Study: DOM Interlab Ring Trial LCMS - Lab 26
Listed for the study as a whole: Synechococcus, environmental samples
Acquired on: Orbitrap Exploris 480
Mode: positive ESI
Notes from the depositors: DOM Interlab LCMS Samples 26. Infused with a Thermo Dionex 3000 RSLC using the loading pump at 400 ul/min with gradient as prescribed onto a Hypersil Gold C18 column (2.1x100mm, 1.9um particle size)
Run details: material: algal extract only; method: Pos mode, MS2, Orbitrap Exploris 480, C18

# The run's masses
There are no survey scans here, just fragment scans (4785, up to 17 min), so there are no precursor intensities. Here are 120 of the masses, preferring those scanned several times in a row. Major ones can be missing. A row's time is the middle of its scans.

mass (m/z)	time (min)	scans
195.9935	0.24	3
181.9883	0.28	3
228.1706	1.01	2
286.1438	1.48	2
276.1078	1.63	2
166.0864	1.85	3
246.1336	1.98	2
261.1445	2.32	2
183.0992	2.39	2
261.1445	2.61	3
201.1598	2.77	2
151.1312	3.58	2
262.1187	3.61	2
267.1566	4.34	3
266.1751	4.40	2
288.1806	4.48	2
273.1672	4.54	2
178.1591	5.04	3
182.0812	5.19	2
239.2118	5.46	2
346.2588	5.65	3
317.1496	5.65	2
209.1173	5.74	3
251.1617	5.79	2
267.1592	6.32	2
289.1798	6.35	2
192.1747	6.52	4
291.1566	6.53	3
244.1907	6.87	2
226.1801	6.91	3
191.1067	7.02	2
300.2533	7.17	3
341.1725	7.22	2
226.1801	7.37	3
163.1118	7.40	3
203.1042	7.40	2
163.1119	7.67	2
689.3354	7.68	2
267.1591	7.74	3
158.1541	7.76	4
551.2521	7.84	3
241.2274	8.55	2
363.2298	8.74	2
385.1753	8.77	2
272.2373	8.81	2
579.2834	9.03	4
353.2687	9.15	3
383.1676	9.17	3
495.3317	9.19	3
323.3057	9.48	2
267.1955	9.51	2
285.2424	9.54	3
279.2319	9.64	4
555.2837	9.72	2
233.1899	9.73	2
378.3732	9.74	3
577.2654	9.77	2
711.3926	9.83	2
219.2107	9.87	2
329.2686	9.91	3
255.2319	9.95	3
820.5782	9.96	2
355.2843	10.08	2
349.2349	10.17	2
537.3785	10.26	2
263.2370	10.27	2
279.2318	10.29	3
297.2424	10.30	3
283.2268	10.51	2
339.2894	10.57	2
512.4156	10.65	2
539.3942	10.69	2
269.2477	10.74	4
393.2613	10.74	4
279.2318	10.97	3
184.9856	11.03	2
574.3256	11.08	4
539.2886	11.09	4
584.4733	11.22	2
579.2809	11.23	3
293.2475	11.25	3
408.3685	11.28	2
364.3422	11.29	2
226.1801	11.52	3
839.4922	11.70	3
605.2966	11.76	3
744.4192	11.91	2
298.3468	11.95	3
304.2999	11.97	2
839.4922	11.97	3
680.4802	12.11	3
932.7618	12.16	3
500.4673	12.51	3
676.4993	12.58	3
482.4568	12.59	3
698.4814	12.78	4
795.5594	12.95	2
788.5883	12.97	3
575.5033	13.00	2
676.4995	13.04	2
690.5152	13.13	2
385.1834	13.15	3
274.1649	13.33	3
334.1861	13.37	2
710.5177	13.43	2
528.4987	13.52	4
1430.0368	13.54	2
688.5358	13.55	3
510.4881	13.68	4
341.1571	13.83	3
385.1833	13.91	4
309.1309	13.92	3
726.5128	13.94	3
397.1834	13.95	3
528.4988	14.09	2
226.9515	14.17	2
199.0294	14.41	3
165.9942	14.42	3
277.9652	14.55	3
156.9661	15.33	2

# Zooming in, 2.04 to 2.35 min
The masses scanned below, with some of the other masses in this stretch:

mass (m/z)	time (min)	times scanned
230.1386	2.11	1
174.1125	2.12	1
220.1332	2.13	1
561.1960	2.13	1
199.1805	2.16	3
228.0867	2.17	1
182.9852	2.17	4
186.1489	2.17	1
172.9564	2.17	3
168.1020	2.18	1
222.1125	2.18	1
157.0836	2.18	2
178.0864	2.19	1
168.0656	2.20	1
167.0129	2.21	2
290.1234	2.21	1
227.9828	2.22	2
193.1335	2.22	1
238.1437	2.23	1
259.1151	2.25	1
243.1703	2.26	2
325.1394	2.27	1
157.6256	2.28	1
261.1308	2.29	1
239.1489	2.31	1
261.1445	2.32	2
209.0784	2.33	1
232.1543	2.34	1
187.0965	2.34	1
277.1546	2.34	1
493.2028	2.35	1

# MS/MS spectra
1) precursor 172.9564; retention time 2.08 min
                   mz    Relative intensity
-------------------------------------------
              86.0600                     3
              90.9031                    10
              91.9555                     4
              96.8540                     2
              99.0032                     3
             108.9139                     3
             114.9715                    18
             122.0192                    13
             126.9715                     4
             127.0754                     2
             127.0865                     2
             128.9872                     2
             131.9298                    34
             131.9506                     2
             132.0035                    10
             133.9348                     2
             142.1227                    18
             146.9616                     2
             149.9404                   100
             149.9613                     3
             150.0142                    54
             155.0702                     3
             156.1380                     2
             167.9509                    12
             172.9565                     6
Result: Reads as inorganic or metal-containing ion.

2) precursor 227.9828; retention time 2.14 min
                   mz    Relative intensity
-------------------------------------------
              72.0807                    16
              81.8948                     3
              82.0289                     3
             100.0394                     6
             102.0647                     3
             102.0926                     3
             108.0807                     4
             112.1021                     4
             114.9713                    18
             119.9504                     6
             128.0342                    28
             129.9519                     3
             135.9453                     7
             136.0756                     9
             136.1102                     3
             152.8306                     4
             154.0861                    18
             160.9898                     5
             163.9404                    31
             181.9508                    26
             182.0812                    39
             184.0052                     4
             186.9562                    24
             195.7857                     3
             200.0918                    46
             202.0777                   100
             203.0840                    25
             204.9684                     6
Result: Reads as inorganic or metal-containing ion.

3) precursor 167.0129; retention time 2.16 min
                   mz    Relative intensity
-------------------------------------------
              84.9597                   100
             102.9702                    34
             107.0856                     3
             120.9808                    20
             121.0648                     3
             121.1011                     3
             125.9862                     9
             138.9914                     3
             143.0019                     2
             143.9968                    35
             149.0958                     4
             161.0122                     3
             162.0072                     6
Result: Reads as inorganic or metal-containing ion.

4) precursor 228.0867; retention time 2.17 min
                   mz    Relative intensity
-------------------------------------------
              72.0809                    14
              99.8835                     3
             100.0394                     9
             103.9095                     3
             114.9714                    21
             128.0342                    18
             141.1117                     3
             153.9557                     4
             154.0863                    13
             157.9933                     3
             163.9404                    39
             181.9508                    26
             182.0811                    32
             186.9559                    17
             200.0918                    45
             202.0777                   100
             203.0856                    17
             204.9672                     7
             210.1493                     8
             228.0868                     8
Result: Precursor loses CO to 200.0918, CH2O2 to 182.0811, C2H2O3 to 154.0863. Small ions: 154.0863 C8H12NO2+, 128.0342 C5H6NO3+, 100.0394 C4H6NO2+, 72.0809 C4H10N+. Formula: undetermined. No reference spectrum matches.

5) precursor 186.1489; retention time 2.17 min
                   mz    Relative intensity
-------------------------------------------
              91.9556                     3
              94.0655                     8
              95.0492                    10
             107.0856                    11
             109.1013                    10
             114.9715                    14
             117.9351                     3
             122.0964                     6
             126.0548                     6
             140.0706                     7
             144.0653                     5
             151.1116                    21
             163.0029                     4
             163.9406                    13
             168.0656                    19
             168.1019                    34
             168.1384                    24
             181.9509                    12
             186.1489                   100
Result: Composition C10H20NO2+; not identified further.

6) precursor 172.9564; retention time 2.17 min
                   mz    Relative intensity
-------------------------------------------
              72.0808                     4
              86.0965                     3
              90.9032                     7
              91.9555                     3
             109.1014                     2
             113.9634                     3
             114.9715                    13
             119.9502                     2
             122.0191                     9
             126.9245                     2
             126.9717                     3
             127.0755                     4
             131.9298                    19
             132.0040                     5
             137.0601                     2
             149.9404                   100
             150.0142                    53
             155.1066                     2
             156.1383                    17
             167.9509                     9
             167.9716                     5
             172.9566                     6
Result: Reads as inorganic or metal-containing ion.

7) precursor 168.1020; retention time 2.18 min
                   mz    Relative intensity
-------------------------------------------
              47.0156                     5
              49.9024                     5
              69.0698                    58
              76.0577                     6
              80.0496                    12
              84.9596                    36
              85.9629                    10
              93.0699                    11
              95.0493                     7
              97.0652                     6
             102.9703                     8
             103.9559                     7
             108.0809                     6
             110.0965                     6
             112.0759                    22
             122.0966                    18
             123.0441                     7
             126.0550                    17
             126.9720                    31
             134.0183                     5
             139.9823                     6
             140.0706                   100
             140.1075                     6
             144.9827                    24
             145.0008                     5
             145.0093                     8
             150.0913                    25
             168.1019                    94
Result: [M+H]+ of C9H13NO2; probably pyrithyldione, CCC1(CC)C(=O)C=CN=C1O or a near isomer.
Fragment ions: 168.1019: C9H14NO2+ (precursor) | 150.0913: C9H12NO+ (H2O lost) | 140.1075: C8H14NO+ (CO lost) | 140.0706: C7H10NO2+ (C2H4 lost) | 126.0550: C6H8NO2+ (C3H6 lost) | 123.0441: C7H7O2+ (C2H7N lost) | 122.0966: C8H12N+ (CH2O2 lost) | 112.0759: C6H10NO+ (C3H4O lost) | 110.0965: C7H12N+ (C2H2O2 lost) | 108.0809: C7H10N+ (C2H4O2 lost) | 97.0652: C6H9O+ (C3H5NO lost) | 95.0493: C6H7O+ (C3H7NO lost) | 93.0699: C7H9+ (C2H5NO2 lost) | 80.0496: C5H6N+ (C4H8O2 lost) | 69.0698: C5H9+ (C4H5NO2 lost)
Candidates, with the chance of each: pyrithyldione, CCC1(CC)C(=O)C=CN=C1O as [M+H]+ 28% | Ecgonine, CN1C2CCC1C(C(=O)O)C(O)C2 as [M+H-H2O]+ 6% | 1,4-diethyl-6-hydroxypyridin-2-one, CCc1cc(O)n(CC)c(=O)c1 as [M+H]+ 5% | not listed 61%

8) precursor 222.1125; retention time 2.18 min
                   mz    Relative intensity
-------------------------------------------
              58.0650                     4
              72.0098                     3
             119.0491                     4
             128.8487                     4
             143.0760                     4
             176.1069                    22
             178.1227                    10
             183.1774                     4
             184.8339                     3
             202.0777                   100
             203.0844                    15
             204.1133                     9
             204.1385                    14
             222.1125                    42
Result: Best ion formula, uncertain: C12H16NO3+. The call may need more than this one scan.

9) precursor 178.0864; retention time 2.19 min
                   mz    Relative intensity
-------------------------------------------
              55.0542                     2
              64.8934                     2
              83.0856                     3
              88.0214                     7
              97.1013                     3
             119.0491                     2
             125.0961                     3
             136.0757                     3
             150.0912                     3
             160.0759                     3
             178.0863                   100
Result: Composition C10H12NO2+; not identified further.

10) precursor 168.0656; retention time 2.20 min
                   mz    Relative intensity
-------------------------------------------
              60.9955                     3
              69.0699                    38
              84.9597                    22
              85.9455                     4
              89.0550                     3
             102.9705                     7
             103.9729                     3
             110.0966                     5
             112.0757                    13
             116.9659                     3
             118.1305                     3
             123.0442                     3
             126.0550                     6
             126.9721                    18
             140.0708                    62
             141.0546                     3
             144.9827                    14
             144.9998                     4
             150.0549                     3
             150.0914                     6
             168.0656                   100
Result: Likely formula C8H9NO3 ([M+H]+, ion C8H10NO3+).
Fragment ions: 168.0656: C8H10NO3+ (precursor) | 150.0549: C8H8NO2+ (H2O lost) | 141.0546: C7H9O3+ (HCN lost) | 140.0708: C7H10NO2+ (CO lost) | 126.0550: C6H8NO2+ (C2H2O lost) | 123.0442: C7H7O2+ (CH3NO lost) | 112.0757: C6H10NO+ (C2O2 lost) | 69.0699: C5H9+ (C3HNO3 lost)

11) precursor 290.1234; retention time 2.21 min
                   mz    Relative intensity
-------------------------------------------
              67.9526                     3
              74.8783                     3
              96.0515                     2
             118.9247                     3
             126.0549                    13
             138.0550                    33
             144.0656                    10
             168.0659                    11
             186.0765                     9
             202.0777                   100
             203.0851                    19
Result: Composition C12H20NO7+; not identified further. This scan alone may not settle the call. Some main peaks are unassigned, so the spectrum may be mixed.

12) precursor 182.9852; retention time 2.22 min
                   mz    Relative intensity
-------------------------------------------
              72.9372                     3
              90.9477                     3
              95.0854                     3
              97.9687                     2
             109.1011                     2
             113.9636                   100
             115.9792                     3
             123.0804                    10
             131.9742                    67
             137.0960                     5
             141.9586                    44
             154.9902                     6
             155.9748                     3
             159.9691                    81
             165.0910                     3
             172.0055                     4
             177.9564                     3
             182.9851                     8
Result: Reads as inorganic or metal-containing ion.

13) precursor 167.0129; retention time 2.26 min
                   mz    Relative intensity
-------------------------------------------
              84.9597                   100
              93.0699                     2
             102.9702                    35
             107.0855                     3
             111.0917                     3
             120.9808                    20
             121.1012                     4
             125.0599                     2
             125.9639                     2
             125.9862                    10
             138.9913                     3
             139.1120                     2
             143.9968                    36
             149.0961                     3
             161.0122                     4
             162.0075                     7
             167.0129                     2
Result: Reads as inorganic or metal-containing ion.

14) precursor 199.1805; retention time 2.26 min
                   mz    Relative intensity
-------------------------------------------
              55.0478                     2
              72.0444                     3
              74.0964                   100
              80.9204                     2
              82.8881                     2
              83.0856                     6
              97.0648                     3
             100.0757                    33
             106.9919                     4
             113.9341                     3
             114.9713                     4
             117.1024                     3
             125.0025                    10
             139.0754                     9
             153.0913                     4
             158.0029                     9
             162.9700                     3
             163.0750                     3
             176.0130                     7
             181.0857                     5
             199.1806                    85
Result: [M+H]+ of C11H22N2O; a weak lead is 3-cyclohexyl-1,1-diethylurea, CCN(CC)C(=O)NC1CCCCC1 or something close to it. Likely class: Organic carbonic acids and derivatives.
Fragment ions: 199.1806: C11H23N2O+ (precursor) | 100.0757: C5H10NO+ (C6H13N lost) | 83.0856: C6H11+ (C5H12N2O lost) | 74.0964: C4H12N+ (C7H11NO lost)
Candidates for C11H22N2O [M+H]+, with the chance of each: 3-cyclohexyl-1,1-diethylurea, CCN(CC)C(=O)NC1CCCCC1 47% | not listed 53%

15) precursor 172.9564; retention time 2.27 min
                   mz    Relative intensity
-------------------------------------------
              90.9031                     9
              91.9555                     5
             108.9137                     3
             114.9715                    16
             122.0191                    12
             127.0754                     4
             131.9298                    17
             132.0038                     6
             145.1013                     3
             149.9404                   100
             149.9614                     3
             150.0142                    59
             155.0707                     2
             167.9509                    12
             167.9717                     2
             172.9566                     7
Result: Reads as inorganic or metal-containing ion.

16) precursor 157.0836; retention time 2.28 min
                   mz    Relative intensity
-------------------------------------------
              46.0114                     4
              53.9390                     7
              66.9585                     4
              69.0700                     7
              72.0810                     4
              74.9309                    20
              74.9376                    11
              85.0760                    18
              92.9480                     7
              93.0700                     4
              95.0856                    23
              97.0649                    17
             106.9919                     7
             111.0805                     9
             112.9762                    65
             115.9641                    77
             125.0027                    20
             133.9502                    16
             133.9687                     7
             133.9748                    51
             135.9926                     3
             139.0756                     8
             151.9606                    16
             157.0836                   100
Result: Best ion formula, uncertain: C6H14NaO3+. The call may need more than this one scan. Some main peaks are unassigned, so the spectrum may be mixed.

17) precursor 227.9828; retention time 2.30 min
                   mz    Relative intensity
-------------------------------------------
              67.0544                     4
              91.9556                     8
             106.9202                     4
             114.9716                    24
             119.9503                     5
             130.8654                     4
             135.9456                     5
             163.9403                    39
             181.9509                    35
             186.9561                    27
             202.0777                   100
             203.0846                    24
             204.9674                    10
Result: Reads as inorganic or metal-containing ion.

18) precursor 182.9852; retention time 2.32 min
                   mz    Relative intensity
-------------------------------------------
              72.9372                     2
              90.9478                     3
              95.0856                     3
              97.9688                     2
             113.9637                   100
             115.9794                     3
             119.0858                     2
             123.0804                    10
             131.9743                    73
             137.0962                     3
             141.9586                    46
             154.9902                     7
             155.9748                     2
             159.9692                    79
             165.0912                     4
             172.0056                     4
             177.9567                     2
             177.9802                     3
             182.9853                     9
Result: Reads as inorganic or metal-containing ion.

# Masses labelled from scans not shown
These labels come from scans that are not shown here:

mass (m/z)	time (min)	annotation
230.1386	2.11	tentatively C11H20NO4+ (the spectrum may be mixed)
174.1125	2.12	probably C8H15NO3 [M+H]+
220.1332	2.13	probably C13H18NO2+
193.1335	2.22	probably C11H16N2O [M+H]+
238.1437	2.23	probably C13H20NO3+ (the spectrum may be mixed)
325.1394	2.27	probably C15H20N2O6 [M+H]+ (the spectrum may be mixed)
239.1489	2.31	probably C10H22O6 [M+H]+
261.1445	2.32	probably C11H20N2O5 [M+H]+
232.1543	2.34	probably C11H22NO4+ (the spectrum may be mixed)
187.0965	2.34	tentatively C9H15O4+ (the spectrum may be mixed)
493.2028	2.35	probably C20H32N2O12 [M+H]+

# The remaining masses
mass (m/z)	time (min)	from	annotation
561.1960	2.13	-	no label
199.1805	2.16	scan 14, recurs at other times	tentatively 3-cyclohexyl-1,1-diethylurea or an isomer, C11H22N2O [M+H]+ (perhaps background, or a peak's tail)
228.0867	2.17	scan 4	no label
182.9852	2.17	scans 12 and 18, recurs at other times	probably an inorganic or metal-containing ion (perhaps background, or a peak's tail)
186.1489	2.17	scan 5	probably C10H20NO2+
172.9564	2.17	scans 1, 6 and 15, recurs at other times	probably an inorganic or metal-containing ion (perhaps background, or a peak's tail)
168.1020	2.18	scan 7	likely pyrithyldione or an isomer, C9H13NO2 [M+H]+
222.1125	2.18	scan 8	tentatively C12H16NO3+
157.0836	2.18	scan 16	tentatively C6H14NaO3+ (the spectrum may be mixed)
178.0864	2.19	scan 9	probably C10H12NO2+
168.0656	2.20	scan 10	probably C8H9NO3 [M+H]+
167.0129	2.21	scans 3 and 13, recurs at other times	probably an inorganic or metal-containing ion (perhaps background, or a peak's tail)
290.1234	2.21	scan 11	probably C12H20NO7+ (the spectrum may be mixed)
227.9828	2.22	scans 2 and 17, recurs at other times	probably an inorganic or metal-containing ion (perhaps background, or a peak's tail)
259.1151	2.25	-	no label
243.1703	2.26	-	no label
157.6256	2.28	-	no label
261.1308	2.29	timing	probably [M+Na]+ of the molecule that gives 239.1489 (C10H22O6)
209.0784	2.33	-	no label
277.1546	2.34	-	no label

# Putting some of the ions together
- At 2.31 min, 2 masses probably come from one molecule, C10H22O6: 239.1489 [M+H]+ and 261.1308 [M+Na]+.